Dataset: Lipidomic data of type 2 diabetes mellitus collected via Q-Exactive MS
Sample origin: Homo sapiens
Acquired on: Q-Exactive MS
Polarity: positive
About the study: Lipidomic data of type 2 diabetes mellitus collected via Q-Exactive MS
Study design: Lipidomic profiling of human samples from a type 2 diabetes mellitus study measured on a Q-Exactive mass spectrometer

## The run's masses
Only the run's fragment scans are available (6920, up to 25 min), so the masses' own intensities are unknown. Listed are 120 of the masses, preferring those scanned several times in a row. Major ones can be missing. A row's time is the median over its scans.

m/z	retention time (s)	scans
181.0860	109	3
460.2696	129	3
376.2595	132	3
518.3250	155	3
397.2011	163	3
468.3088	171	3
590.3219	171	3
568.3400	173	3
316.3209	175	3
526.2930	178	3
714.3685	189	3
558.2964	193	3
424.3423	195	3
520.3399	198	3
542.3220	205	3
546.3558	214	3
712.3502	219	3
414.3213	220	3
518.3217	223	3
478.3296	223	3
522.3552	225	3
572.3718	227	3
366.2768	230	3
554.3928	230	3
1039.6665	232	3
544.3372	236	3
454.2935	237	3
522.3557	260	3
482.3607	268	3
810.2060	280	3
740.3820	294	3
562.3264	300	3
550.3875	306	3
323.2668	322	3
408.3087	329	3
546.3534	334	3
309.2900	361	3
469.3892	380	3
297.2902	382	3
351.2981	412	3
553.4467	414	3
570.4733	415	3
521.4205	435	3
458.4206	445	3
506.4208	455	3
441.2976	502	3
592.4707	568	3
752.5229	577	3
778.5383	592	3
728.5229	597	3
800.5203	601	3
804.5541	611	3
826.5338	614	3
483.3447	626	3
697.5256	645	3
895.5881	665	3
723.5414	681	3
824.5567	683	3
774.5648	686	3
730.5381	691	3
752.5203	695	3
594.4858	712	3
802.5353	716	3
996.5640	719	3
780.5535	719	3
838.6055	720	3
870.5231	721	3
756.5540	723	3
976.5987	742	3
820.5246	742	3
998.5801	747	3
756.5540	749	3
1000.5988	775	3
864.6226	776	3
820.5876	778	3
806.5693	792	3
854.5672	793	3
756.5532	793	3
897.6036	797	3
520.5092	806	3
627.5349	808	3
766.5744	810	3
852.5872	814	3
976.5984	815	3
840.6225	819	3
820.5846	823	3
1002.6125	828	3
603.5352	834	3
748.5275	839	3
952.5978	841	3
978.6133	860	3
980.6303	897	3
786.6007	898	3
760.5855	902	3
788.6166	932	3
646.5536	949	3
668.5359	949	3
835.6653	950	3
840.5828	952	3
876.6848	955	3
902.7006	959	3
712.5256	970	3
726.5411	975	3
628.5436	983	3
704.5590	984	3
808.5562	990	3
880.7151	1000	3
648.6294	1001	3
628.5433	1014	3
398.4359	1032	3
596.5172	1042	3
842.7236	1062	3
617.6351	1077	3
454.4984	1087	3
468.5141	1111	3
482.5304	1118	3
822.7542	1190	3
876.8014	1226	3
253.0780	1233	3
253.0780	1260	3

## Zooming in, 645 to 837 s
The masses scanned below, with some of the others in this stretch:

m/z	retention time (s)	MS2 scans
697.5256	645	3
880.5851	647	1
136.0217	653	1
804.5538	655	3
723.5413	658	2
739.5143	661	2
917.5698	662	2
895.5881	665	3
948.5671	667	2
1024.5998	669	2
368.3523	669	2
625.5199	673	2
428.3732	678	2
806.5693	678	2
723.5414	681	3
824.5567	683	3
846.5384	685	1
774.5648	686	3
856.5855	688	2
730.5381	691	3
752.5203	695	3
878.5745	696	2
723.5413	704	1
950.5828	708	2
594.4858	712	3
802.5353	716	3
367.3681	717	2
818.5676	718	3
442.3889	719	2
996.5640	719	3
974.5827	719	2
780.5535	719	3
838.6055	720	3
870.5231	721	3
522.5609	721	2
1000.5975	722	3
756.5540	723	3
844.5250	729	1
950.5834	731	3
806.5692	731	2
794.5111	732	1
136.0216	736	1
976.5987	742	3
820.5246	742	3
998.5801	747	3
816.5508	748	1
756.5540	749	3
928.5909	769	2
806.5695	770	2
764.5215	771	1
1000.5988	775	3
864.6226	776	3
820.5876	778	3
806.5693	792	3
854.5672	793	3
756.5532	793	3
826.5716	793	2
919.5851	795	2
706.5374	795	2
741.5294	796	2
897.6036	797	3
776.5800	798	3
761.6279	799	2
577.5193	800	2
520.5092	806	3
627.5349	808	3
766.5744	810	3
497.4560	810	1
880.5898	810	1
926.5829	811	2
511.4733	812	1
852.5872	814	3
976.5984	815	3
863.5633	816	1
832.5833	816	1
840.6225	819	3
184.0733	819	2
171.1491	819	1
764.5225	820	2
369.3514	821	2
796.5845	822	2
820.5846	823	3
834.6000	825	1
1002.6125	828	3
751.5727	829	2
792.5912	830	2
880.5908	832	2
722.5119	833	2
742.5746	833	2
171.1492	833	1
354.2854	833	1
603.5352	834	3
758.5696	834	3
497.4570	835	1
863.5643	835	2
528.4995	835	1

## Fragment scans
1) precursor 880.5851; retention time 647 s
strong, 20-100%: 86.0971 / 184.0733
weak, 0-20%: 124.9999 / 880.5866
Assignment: Best ion formula, uncertain: C52H83NO8P+.
Peak formulas, by exact mass: m/z 86.0971 C5H12N+ | m/z 124.9999 C2H6O4P+ | m/z 184.0733 C5H15NO4P+ | m/z 880.5866 precursor

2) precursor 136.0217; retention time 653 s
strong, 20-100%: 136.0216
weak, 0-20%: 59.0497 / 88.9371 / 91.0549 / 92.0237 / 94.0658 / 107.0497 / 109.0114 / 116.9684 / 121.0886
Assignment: Best ion formula, uncertain: C7H6NS+. The call may need more than this one scan.

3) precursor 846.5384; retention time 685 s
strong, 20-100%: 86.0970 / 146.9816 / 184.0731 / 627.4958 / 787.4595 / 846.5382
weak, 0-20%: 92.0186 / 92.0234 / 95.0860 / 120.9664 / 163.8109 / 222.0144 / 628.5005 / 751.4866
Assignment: By mass alone: 95.0860 C7H11+, 86.0970 C5H12N+. No formula scored well. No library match.

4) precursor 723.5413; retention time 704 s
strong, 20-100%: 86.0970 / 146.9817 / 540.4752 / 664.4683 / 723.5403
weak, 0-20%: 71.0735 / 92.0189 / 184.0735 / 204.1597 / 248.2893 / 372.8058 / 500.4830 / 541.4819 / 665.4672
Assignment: Composition C39H77N2NaO6P+; not identified further. Likely class: Sphingolipids.
Peak formulas, by exact mass: m/z 86.0970 C5H12N+ | m/z 146.9817 C2H5NaO4P+ | m/z 204.1597 C10H22NO3+ | m/z 664.4683 C36H68NNaO6P+ loss of C3H9N | m/z 665.4672 C35H67N2NaO6P+ loss of C4H10 | m/z 723.5403 precursor

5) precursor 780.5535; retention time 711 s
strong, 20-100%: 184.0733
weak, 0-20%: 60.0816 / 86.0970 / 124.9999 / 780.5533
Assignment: PC 36:5, C44H78NO8P, [M+H]+; phosphatidylcholine by its class-specific fragments.
Peak formulas, by exact mass: m/z 86.0970 C5H12N+ | m/z 124.9999 C2H6O4P+ | m/z 184.0733 C5H15NO4P+ | m/z 780.5533 precursor

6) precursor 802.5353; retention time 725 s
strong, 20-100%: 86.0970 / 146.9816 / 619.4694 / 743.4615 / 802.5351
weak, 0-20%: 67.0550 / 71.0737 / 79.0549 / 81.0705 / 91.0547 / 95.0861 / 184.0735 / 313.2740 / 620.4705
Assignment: This mass peaks at the same time as that of scan 5, and together they fit one molecule, C44H78NO8P, as [M+H]+ there and [M+Na]+ here. That would make the ion C44H78NNaO8P+.
Peak formulas, by exact mass: m/z 67.0550 C5H7+ | m/z 79.0549 C6H7+ | m/z 81.0705 C6H9+ | m/z 86.0970 C5H12N+ | m/z 91.0547 C7H7+ | m/z 95.0861 C7H11+ | m/z 146.9816 C2H5NaO4P+ | m/z 313.2740 C19H37O3+ | m/z 619.4694 C32H69NaO7P+ | m/z 802.5351 precursor

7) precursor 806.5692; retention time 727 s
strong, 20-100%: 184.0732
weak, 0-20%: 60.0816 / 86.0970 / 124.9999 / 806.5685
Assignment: Level 3: PC 38:6 | C46H80NO8P | [M+H]+.
Peak formulas, by exact mass: m/z 86.0970 C5H12N+ | m/z 124.9999 C2H6O4P+ | m/z 184.0732 C5H15NO4P+ | m/z 806.5685 precursor

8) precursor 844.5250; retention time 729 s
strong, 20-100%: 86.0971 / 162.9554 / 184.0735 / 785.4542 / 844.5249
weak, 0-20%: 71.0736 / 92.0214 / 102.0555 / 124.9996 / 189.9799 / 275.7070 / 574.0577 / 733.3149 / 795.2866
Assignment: Comes out with scan 7, and the two masses fit one molecule, C46H80NO8P, as [M+H]+ there and [M+K]+ here. Without that clue: Precursor loses C3H9N to 785.4542. By mass alone: 102.0555 C4H8NO2+, 86.0971 C5H12N+. No formula scored well. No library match.

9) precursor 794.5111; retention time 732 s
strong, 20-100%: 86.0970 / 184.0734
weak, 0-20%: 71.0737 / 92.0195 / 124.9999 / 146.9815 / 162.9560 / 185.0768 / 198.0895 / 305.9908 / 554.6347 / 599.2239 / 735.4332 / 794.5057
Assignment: Likely the lipid PC 34:3 (C42H78NO8P, [M+K]+). Another ion of the same compound would help confirm this.
Peak formulas, by exact mass: m/z 86.0970 C5H12N+ | m/z 162.9560 C2H5KO4P+ | m/z 794.5057 precursor

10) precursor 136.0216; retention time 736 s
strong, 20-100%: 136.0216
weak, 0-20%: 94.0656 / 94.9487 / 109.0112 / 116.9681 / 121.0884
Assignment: Best ion formula, uncertain: C7H6NS+.

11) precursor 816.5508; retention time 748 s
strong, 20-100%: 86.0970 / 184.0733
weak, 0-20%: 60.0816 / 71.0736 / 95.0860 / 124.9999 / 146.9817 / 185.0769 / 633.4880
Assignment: Best ion formula, uncertain: C45H80NNaO8P+. The call may need more than this one scan.
Peak formulas, by exact mass: m/z 86.0970 C5H12N+ | m/z 146.9817 C2H5NaO4P+

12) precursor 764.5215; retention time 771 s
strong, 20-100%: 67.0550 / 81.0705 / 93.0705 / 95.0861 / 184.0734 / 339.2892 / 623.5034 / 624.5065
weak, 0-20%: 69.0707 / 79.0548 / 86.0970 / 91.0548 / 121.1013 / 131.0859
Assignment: Composition C43H75NO8P+; not identified further. Likely class: Glycerophospholipids.
Peak formulas, by exact mass: m/z 67.0550 C5H7+ | m/z 69.0707 C5H9+ | m/z 79.0548 C6H7+ | m/z 81.0705 C6H9+ | m/z 86.0970 C5H12N+ | m/z 91.0548 C7H7+ | m/z 93.0705 C7H9+ | m/z 95.0861 C7H11+ | m/z 121.1013 C9H13+ | m/z 131.0859 C10H11+ | m/z 184.0734 C5H15NO4P+

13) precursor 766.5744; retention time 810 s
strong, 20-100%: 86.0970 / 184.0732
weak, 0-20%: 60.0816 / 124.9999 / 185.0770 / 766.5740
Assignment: Lipid: PC O-36:5 (C44H80NO7P, [M+H]+).
Peak formulas, by exact mass: m/z 86.0970 C5H12N+ | m/z 124.9999 C2H6O4P+ | m/z 184.0732 C5H15NO4P+ | m/z 766.5740 precursor

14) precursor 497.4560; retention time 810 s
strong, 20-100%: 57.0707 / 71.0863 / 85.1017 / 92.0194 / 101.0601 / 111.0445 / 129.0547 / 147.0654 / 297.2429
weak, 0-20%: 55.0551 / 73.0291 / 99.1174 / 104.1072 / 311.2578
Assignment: Composition C31H61O4+; not identified further. Likely class: Fatty Acyls.
Peak formulas, by exact mass: m/z 55.0551 C4H7+ | m/z 57.0707 C4H9+ | m/z 71.0863 C5H11+ | m/z 73.0291 C3H5O2+ | m/z 85.1017 C6H13+ | m/z 99.1174 C7H15+ | m/z 101.0601 C5H9O2+ | m/z 111.0445 C6H7O2+ | m/z 129.0547 C6H9O3+ | m/z 147.0654 C6H11O4+ | m/z 297.2429 C18H33O3+

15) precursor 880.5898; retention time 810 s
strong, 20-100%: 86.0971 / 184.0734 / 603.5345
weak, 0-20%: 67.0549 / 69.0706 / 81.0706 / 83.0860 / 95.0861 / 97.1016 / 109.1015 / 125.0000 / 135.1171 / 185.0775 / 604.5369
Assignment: Composition C45H87NO13P+; not identified further. Likely class: Glycerophospholipids.
Peak formulas, by exact mass: m/z 67.0549 C5H7+ | m/z 69.0706 C5H9+ | m/z 81.0706 C6H9+ | m/z 83.0860 C6H11+ | m/z 95.0861 C7H11+ | m/z 97.1016 C7H13+ | m/z 109.1015 C8H13+ | m/z 125.0000 C2H6O4P+ | m/z 135.1171 C10H15+ | m/z 184.0734 C5H15NO4P+

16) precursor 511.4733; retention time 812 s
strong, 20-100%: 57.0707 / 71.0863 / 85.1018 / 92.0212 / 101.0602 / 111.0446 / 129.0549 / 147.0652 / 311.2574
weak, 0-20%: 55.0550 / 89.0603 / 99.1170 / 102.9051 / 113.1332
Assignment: Composition C32H63O4+; not identified further. Likely class: Fatty Acyls.
Peak formulas, by exact mass: m/z 55.0550 C4H7+ | m/z 57.0707 C4H9+ | m/z 71.0863 C5H11+ | m/z 85.1018 C6H13+ | m/z 99.1170 C7H15+ | m/z 101.0602 C5H9O2+ | m/z 111.0446 C6H7O2+ | m/z 113.1332 C8H17+ | m/z 129.0549 C6H9O3+ | m/z 147.0652 C6H11O4+

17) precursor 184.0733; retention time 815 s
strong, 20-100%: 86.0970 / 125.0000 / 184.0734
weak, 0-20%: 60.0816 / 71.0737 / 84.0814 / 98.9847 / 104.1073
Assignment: Composition C5H15NO4P+; not identified further.
Peak formulas, by exact mass: m/z 60.0816 C3H10N+ | m/z 84.0814 C5H10N+ | m/z 86.0970 C5H12N+ loss of H3PO4 | m/z 98.9847 H4O4P+ loss of C5H11N | m/z 125.0000 C2H6O4P+ loss of C3H9N | m/z 184.0734 precursor

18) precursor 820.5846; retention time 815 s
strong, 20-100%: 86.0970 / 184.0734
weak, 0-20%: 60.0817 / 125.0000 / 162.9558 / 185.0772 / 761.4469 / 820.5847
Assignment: Composition C47H83NO8P+; not identified further. Likely class: Glycerophospholipids.
Peak formulas, by exact mass: m/z 86.0970 C5H12N+ | m/z 125.0000 C2H6O4P+ | m/z 184.0734 C5H15NO4P+ | m/z 820.5847 precursor

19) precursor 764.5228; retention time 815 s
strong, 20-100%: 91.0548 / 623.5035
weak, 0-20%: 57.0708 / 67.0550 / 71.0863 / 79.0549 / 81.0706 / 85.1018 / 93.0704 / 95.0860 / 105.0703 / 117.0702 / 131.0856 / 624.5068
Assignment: [M+H]+ of PE 38:6, C43H74NO8P (rule-based lipid annotation).
Peak formulas, by exact mass: m/z 57.0708 C4H9+ | m/z 67.0550 C5H7+ | m/z 71.0863 C5H11+ | m/z 79.0549 C6H7+ | m/z 81.0706 C6H9+ | m/z 85.1018 C6H13+ | m/z 91.0548 C7H7+ | m/z 93.0704 C7H9+ | m/z 95.0860 C7H11+ | m/z 105.0703 C8H9+ | m/z 117.0702 C9H9+ | m/z 131.0856 C10H11+

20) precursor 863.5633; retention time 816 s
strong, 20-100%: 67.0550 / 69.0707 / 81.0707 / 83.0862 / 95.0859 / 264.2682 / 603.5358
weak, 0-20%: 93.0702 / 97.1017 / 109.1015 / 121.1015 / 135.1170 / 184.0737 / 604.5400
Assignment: C45H84O13P+; most likely C45H83O13P as [M+H]+. No structure assigned. Likely class: Glycerophospholipids.
Peak formulas, by exact mass: m/z 67.0550 C5H7+ | m/z 69.0707 C5H9+ | m/z 81.0707 C6H9+ | m/z 83.0862 C6H11+ | m/z 93.0702 C7H9+ | m/z 95.0859 C7H11+ | m/z 97.1017 C7H13+ | m/z 109.1015 C8H13+ | m/z 121.1015 C9H13+ | m/z 135.1170 C10H15+ | m/z 603.5358 C39H71O4+

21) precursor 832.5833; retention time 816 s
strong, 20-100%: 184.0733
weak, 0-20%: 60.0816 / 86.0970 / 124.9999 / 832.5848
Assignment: phosphatidylcholine; PC 40:7; C48H82NO8P; [M+H]+.
Peak formulas, by exact mass: m/z 86.0970 C5H12N+ | m/z 124.9999 C2H6O4P+ | m/z 184.0733 C5H15NO4P+ | m/z 832.5848 precursor

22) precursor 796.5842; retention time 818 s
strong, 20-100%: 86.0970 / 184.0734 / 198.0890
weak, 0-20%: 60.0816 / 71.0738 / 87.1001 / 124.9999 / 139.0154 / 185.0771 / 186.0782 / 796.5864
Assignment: Composition C45H83NO8P+; not identified further.
Peak formulas, by exact mass: m/z 60.0816 C3H10N+ | m/z 86.0970 C5H12N+ | m/z 124.9999 C2H6O4P+ | m/z 139.0154 C3H8O4P+ | m/z 184.0734 C5H15NO4P+ | m/z 198.0890 C6H17NO4P+ | m/z 796.5864 precursor

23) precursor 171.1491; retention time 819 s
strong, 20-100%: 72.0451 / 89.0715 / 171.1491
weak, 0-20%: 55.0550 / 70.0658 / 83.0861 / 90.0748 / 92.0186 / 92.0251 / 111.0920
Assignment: C9H19N2O+; most likely C9H18N2O as [M+H]+. No structure assigned.
Peak formulas, by exact mass: m/z 55.0550 C4H7+ | m/z 72.0451 C3H6NO+ loss of C6H13N | m/z 83.0861 C6H11+ loss of C3H8N2O | m/z 89.0715 C3H9N2O+ loss of C6H10 | m/z 111.0920 C6H11N2+ loss of C3H8O | m/z 171.1491 precursor
Candidates for C9H18N2O [M+H]+, with the chance of each: 3-Cyclohexyl-1,1-dimethylurea, CN(C)C(=O)NC1CCCCC1, p=0.28 | something else, p=0.72

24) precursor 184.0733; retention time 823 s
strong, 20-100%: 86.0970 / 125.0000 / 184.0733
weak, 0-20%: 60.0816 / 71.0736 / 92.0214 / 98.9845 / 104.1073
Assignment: Composition C5H15NO4P+; not identified further.
Peak formulas, by exact mass: m/z 60.0816 C3H10N+ | m/z 86.0970 C5H12N+ loss of H3PO4 | m/z 98.9845 H4O4P+ loss of C5H11N | m/z 125.0000 C2H6O4P+ loss of C3H9N | m/z 184.0733 precursor

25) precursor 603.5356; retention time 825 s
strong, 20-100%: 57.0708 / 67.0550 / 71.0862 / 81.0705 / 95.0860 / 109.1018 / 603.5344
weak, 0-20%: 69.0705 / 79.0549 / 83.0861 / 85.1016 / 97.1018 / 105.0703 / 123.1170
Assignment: C39H71O4+; most likely C39H72O5 as [M+H-H2O]+. No structure assigned. Likely class: Glycerolipids.
Peak formulas, by exact mass: m/z 57.0708 C4H9+ | m/z 67.0550 C5H7+ | m/z 69.0705 C5H9+ | m/z 71.0862 C5H11+ | m/z 79.0549 C6H7+ | m/z 81.0705 C6H9+ | m/z 83.0861 C6H11+ | m/z 85.1016 C6H13+ | m/z 95.0860 C7H11+ | m/z 97.1018 C7H13+ | m/z 105.0703 C8H9+ | m/z 109.1018 C8H13+ | m/z 123.1170 C9H15+ | m/z 603.5344 precursor

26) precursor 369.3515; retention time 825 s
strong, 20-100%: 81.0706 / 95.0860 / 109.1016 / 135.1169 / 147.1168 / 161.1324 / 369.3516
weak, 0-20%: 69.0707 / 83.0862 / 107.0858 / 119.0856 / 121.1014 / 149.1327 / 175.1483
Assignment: Composition C27H45+; not identified further. Likely class: Steroids and steroid derivatives.
Peak formulas, by exact mass: m/z 69.0707 C5H9+ | m/z 81.0706 C6H9+ | m/z 83.0862 C6H11+ | m/z 95.0860 C7H11+ | m/z 107.0858 C8H11+ | m/z 109.1016 C8H13+ | m/z 119.0856 C9H11+ | m/z 121.1014 C9H13+ | m/z 135.1169 C10H15+ | m/z 147.1168 C11H15+ | m/z 149.1327 C11H17+ | m/z 161.1324 C12H17+ | m/z 175.1483 C13H19+ | m/z 369.3516 precursor
Candidates, with the chance of each: Cholestan-3-One, CC(C)CCCC(C)C1CCC2C3CCC4CC(=O)CCC4(C)C3CCC12C as [M+H-H2O]+, p=0.18 | 5-beta-cholestan-3-beta,6-beta-diol, CC(C)CCCC(C)C1CCC2C3CC(O)C4CC(O)CCC4(C)C3CCC12C as [M+H-2H2O]+, p=0.07 | 5beta-cholestane-3alpha,7alpha-diol, CC(C)CCCC(C)C1CCC2C3C(O)CC4CC(O)CCC4(C)C3CCC12C as [M+H-2H2O]+, p=0.06 | 5alpha-Hydroxycholesterol, CC(C)CCCC(C)C1CCC2C3CCC4(O)CC(O)CCC4(C)C3CCC12C as [M+H-2H2O]+, p=0.06 | CC(C)CCCC(C)C1CCC2C3CCC4CC(O)CC(O)C4(C)C3CCC12C as [M+H-2H2O]+, p=0.05 | something else, p=0.58

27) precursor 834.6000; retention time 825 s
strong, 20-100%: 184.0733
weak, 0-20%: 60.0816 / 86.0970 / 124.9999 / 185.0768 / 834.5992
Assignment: Lipid: PC 40:6 (C48H84NO8P, [M+H]+). Sum composition; the individual chains are not resolved.
Peak formulas, by exact mass: m/z 86.0970 C5H12N+ | m/z 124.9999 C2H6O4P+ | m/z 184.0733 C5H15NO4P+ | m/z 834.5992 precursor

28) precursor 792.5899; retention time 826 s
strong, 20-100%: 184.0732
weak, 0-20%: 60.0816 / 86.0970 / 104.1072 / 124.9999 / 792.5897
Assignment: Level 3: PC O-38:6 | C46H82NO7P | [M+H]+. Sum composition; the individual chains are not resolved.
Peak formulas, by exact mass: m/z 86.0970 C5H12N+ | m/z 124.9999 C2H6O4P+ | m/z 184.0732 C5H15NO4P+ | m/z 792.5897 precursor

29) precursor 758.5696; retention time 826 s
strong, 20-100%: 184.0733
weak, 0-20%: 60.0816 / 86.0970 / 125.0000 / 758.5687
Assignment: PC 34:2, C42H80NO8P, [M+H]+; phosphatidylcholine by its class-specific fragments. Only the total of carbons and double bonds is known.
Peak formulas, by exact mass: m/z 86.0970 C5H12N+ | m/z 125.0000 C2H6O4P+ | m/z 184.0733 C5H15NO4P+ | m/z 758.5687 precursor

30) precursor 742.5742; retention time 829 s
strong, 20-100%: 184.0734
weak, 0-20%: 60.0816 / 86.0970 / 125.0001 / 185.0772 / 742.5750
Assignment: [M+H]+ of PC O-34:3, C42H80NO7P (rule-based lipid annotation).
Peak formulas, by exact mass: m/z 86.0970 C5H12N+ | m/z 125.0001 C2H6O4P+ | m/z 184.0734 C5H15NO4P+ | m/z 742.5750 precursor

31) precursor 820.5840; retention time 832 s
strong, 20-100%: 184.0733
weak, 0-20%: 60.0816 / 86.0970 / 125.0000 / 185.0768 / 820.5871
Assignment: Composition C47H83NO8P+; not identified further. Likely class: Glycerophospholipids.
Peak formulas, by exact mass: m/z 86.0970 C5H12N+ | m/z 125.0000 C2H6O4P+ | m/z 184.0733 C5H15NO4P+ | m/z 820.5871 precursor

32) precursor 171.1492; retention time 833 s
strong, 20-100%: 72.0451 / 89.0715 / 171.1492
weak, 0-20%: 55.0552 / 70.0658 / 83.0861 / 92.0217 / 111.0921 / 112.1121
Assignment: C9H19N2O+; most likely C9H18N2O as [M+H]+. No structure assigned.
Peak formulas, by exact mass: m/z 55.0552 C4H7+ | m/z 70.0658 C4H8N+ | m/z 72.0451 C3H6NO+ loss of C6H13N | m/z 83.0861 C6H11+ loss of C3H8N2O | m/z 89.0715 C3H9N2O+ loss of C6H10 | m/z 111.0921 C6H11N2+ loss of C3H8O | m/z 171.1492 precursor
Candidates for C9H18N2O [M+H]+, with the chance of each: 3-Cyclohexyl-1,1-dimethylurea, CN(C)C(=O)NC1CCCCC1, p=0.28 | something else, p=0.72

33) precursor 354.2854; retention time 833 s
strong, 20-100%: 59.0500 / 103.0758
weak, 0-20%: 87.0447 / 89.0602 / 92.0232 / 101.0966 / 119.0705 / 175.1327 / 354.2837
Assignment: C17H40NO6+; most likely C17H36O6 as [M+NH4]+. No structure assigned. Likely class: Organooxygen compounds.
Peak formulas, by exact mass: m/z 59.0500 C3H7O+ | m/z 87.0447 C4H7O2+ | m/z 101.0966 C6H13O+ | m/z 103.0758 C5H11O2+ | m/z 175.1327 C9H19O3+ | m/z 354.2837 precursor
Candidates for C17H36O6 [M+NH4]+, with the chance of each: CCCCOCCOCCOCOCCOCCOCCCC, p=0.42 | something else, p=0.58

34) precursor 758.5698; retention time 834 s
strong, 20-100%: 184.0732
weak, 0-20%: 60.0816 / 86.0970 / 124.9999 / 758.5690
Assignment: Level 3: PC 34:2 | C42H80NO8P | [M+H]+.
Peak formulas, by exact mass: m/z 86.0970 C5H12N+ | m/z 124.9999 C2H6O4P+ | m/z 184.0732 C5H15NO4P+ | m/z 758.5690 precursor

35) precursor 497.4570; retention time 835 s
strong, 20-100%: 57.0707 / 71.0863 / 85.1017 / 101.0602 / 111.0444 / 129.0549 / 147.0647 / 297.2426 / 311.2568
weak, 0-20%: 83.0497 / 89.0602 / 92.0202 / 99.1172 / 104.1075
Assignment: Composition C31H61O4+; not identified further. Likely class: Fatty Acyls.
Peak formulas, by exact mass: m/z 57.0707 C4H9+ | m/z 71.0863 C5H11+ | m/z 83.0497 C5H7O+ | m/z 85.1017 C6H13+ | m/z 99.1172 C7H15+ | m/z 101.0602 C5H9O2+ | m/z 111.0444 C6H7O2+ | m/z 129.0549 C6H9O3+ | m/z 297.2426 C18H33O3+

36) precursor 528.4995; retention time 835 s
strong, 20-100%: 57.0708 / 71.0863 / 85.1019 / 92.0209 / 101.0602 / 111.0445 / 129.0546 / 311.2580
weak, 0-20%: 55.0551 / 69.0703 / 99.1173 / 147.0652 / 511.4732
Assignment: C32H66NO4+; most likely C32H62O4 as [M+NH4]+. No structure assigned. Likely class: Fatty Acyls.
Peak formulas, by exact mass: m/z 55.0551 C4H7+ | m/z 57.0708 C4H9+ | m/z 69.0703 C5H9+ | m/z 71.0863 C5H11+ | m/z 85.1019 C6H13+ | m/z 99.1173 C7H15+ | m/z 101.0602 C5H9O2+ | m/z 111.0445 C6H7O2+ | m/z 129.0546 C6H9O3+ | m/z 147.0652 C6H11O4+ | m/z 511.4732 C32H63O4+ loss of NH3
Candidates for C32H62O4 [M+NH4]+, with the chance of each: bis(11-methyldodecyl) hexanedioate, CC(C)CCCCCCCCCCOC(=O)CCCCC(=O)OCCCCCCCCCCC(C)C, p=0.23 | ditridecyl hexanedioate, CCCCCCCCCCCCCOC(=O)CCCCC(=O)OCCCCCCCCCCCCC, p=0.06 | bis(3-butylnonyl) hexanedioate, CCCCCCC(CCCC)CCOC(=O)CCCCC(=O)OCCC(CCCC)CCCCCC, p=0.05 | something else, p=0.66

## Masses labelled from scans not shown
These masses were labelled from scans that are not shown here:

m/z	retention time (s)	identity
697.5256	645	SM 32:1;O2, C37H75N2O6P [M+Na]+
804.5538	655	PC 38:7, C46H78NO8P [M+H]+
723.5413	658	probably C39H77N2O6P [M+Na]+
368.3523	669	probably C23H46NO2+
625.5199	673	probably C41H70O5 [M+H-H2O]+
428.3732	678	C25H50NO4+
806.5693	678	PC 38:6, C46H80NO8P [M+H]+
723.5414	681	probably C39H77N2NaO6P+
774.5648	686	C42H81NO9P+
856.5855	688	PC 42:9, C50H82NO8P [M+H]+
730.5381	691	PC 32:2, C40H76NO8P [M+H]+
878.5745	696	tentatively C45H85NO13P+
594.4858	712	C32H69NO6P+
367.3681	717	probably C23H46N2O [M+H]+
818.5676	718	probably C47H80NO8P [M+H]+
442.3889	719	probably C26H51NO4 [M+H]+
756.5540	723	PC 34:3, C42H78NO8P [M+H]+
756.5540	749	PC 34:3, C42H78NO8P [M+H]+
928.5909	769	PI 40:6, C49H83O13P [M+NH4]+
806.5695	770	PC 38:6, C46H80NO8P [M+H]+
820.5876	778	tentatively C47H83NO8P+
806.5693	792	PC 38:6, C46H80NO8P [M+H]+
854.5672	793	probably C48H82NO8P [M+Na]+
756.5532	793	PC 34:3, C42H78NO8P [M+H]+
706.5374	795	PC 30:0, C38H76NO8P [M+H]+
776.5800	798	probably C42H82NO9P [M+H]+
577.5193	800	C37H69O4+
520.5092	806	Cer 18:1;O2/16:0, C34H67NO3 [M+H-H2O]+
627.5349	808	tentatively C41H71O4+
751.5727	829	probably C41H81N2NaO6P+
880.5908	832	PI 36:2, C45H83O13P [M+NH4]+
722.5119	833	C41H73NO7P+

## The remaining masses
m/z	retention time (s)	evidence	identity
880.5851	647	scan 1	tentatively C52H83NO8P+
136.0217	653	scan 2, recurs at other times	tentatively C7H6NS+ (perhaps background, or a peak's tail)
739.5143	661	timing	probably [M+K]+ of the molecule that gives 723.5413 (C39H77N2O6P)
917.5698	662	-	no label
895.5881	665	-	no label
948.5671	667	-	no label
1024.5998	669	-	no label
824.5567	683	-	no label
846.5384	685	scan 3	no label
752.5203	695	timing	probably [M+Na]+ of the molecule that gives 730.5381 (PC 32:2)
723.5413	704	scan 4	C39H77N2NaO6P+
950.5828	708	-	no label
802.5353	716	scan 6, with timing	probably [M+Na]+ of the molecule that gives 780.5535 (PC 36:5)
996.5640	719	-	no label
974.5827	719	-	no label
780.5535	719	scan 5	PC 36:5, C44H78NO8P [M+H]+
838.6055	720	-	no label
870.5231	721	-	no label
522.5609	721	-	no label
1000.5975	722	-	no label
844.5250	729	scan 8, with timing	probably [M+K]+ of the molecule that gives 806.5692 (PC 38:6)
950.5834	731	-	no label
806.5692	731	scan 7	PC 38:6, C46H80NO8P [M+H]+
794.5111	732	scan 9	likely PC 34:3, C42H78NO8P [M+K]+
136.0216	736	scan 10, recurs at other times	tentatively C7H6NS+ (perhaps background, or a peak's tail)
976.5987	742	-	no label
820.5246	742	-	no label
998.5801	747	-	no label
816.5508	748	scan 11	tentatively C45H80NNaO8P+
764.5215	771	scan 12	C43H75NO8P+
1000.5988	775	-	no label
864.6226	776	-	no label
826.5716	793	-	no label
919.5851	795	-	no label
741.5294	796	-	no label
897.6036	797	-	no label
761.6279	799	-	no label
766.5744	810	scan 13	PC O-36:5, C44H80NO7P [M+H]+
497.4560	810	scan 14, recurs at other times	C31H61O4+ (perhaps background, or a peak's tail)
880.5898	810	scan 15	C45H87NO13P+
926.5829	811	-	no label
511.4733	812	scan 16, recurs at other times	C32H63O4+ (perhaps background, or a peak's tail)
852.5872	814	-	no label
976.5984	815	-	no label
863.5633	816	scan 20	probably C45H83O13P [M+H]+
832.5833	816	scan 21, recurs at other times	PC 40:7, C48H82NO8P [M+H]+ (perhaps background, or a peak's tail)
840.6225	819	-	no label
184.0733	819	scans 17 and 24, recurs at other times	C5H15NO4P+ (perhaps background, or a peak's tail)
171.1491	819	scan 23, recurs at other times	probably C9H18N2O [M+H]+ (perhaps background, or a peak's tail)
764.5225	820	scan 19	PE 38:6, C43H74NO8P [M+H]+
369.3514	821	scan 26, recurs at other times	C27H45+ (perhaps background, or a peak's tail)
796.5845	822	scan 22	C45H83NO8P+
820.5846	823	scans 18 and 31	C47H83NO8P+
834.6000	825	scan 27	PC 40:6, C48H84NO8P [M+H]+
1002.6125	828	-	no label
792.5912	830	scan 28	PC O-38:6, C46H82NO7P [M+H]+
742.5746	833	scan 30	PC O-34:3, C42H80NO7P [M+H]+
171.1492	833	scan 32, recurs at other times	probably C9H18N2O [M+H]+ (perhaps background, or a peak's tail)
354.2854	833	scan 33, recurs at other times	probably C17H36O6 [M+NH4]+ (perhaps background, or a peak's tail)
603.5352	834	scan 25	probably C39H72O5 [M+H-H2O]+
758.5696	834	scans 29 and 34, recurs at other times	PC 34:2, C42H80NO8P [M+H]+ (perhaps background, or a peak's tail)
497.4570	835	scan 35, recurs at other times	C31H61O4+ (perhaps background, or a peak's tail)
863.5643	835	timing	probably [M+H]+ of the molecule that gives 880.5908 (PI 36:2)
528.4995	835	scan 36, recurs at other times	probably C32H62O4 [M+NH4]+ (perhaps background, or a peak's tail)

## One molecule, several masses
- At 658 s, 2 masses probably come from one molecule, C39H77N2O6P: 723.5413 [M+Na]+ and 739.5143 [M+K]+.
- At 691 s, 2 masses probably come from one molecule, PC 32:2 (C40H76NO8P): 730.5381 [M+H]+ and 752.5203 [M+Na]+.
- At 719 s, 2 masses probably come from one molecule, PC 36:5 (C44H78NO8P): 780.5535 [M+H]+ and 802.5353 [M+Na]+.
- At 731 s, 2 masses probably come from one molecule, PC 38:6 (C46H80NO8P): 806.5692 [M+H]+ and 844.5250 [M+K]+.
- At 832 s, 2 masses probably come from one molecule, PI 36:2 (C45H83O13P): 880.5908 [M+NH4]+ and 863.5643 [M+H]+.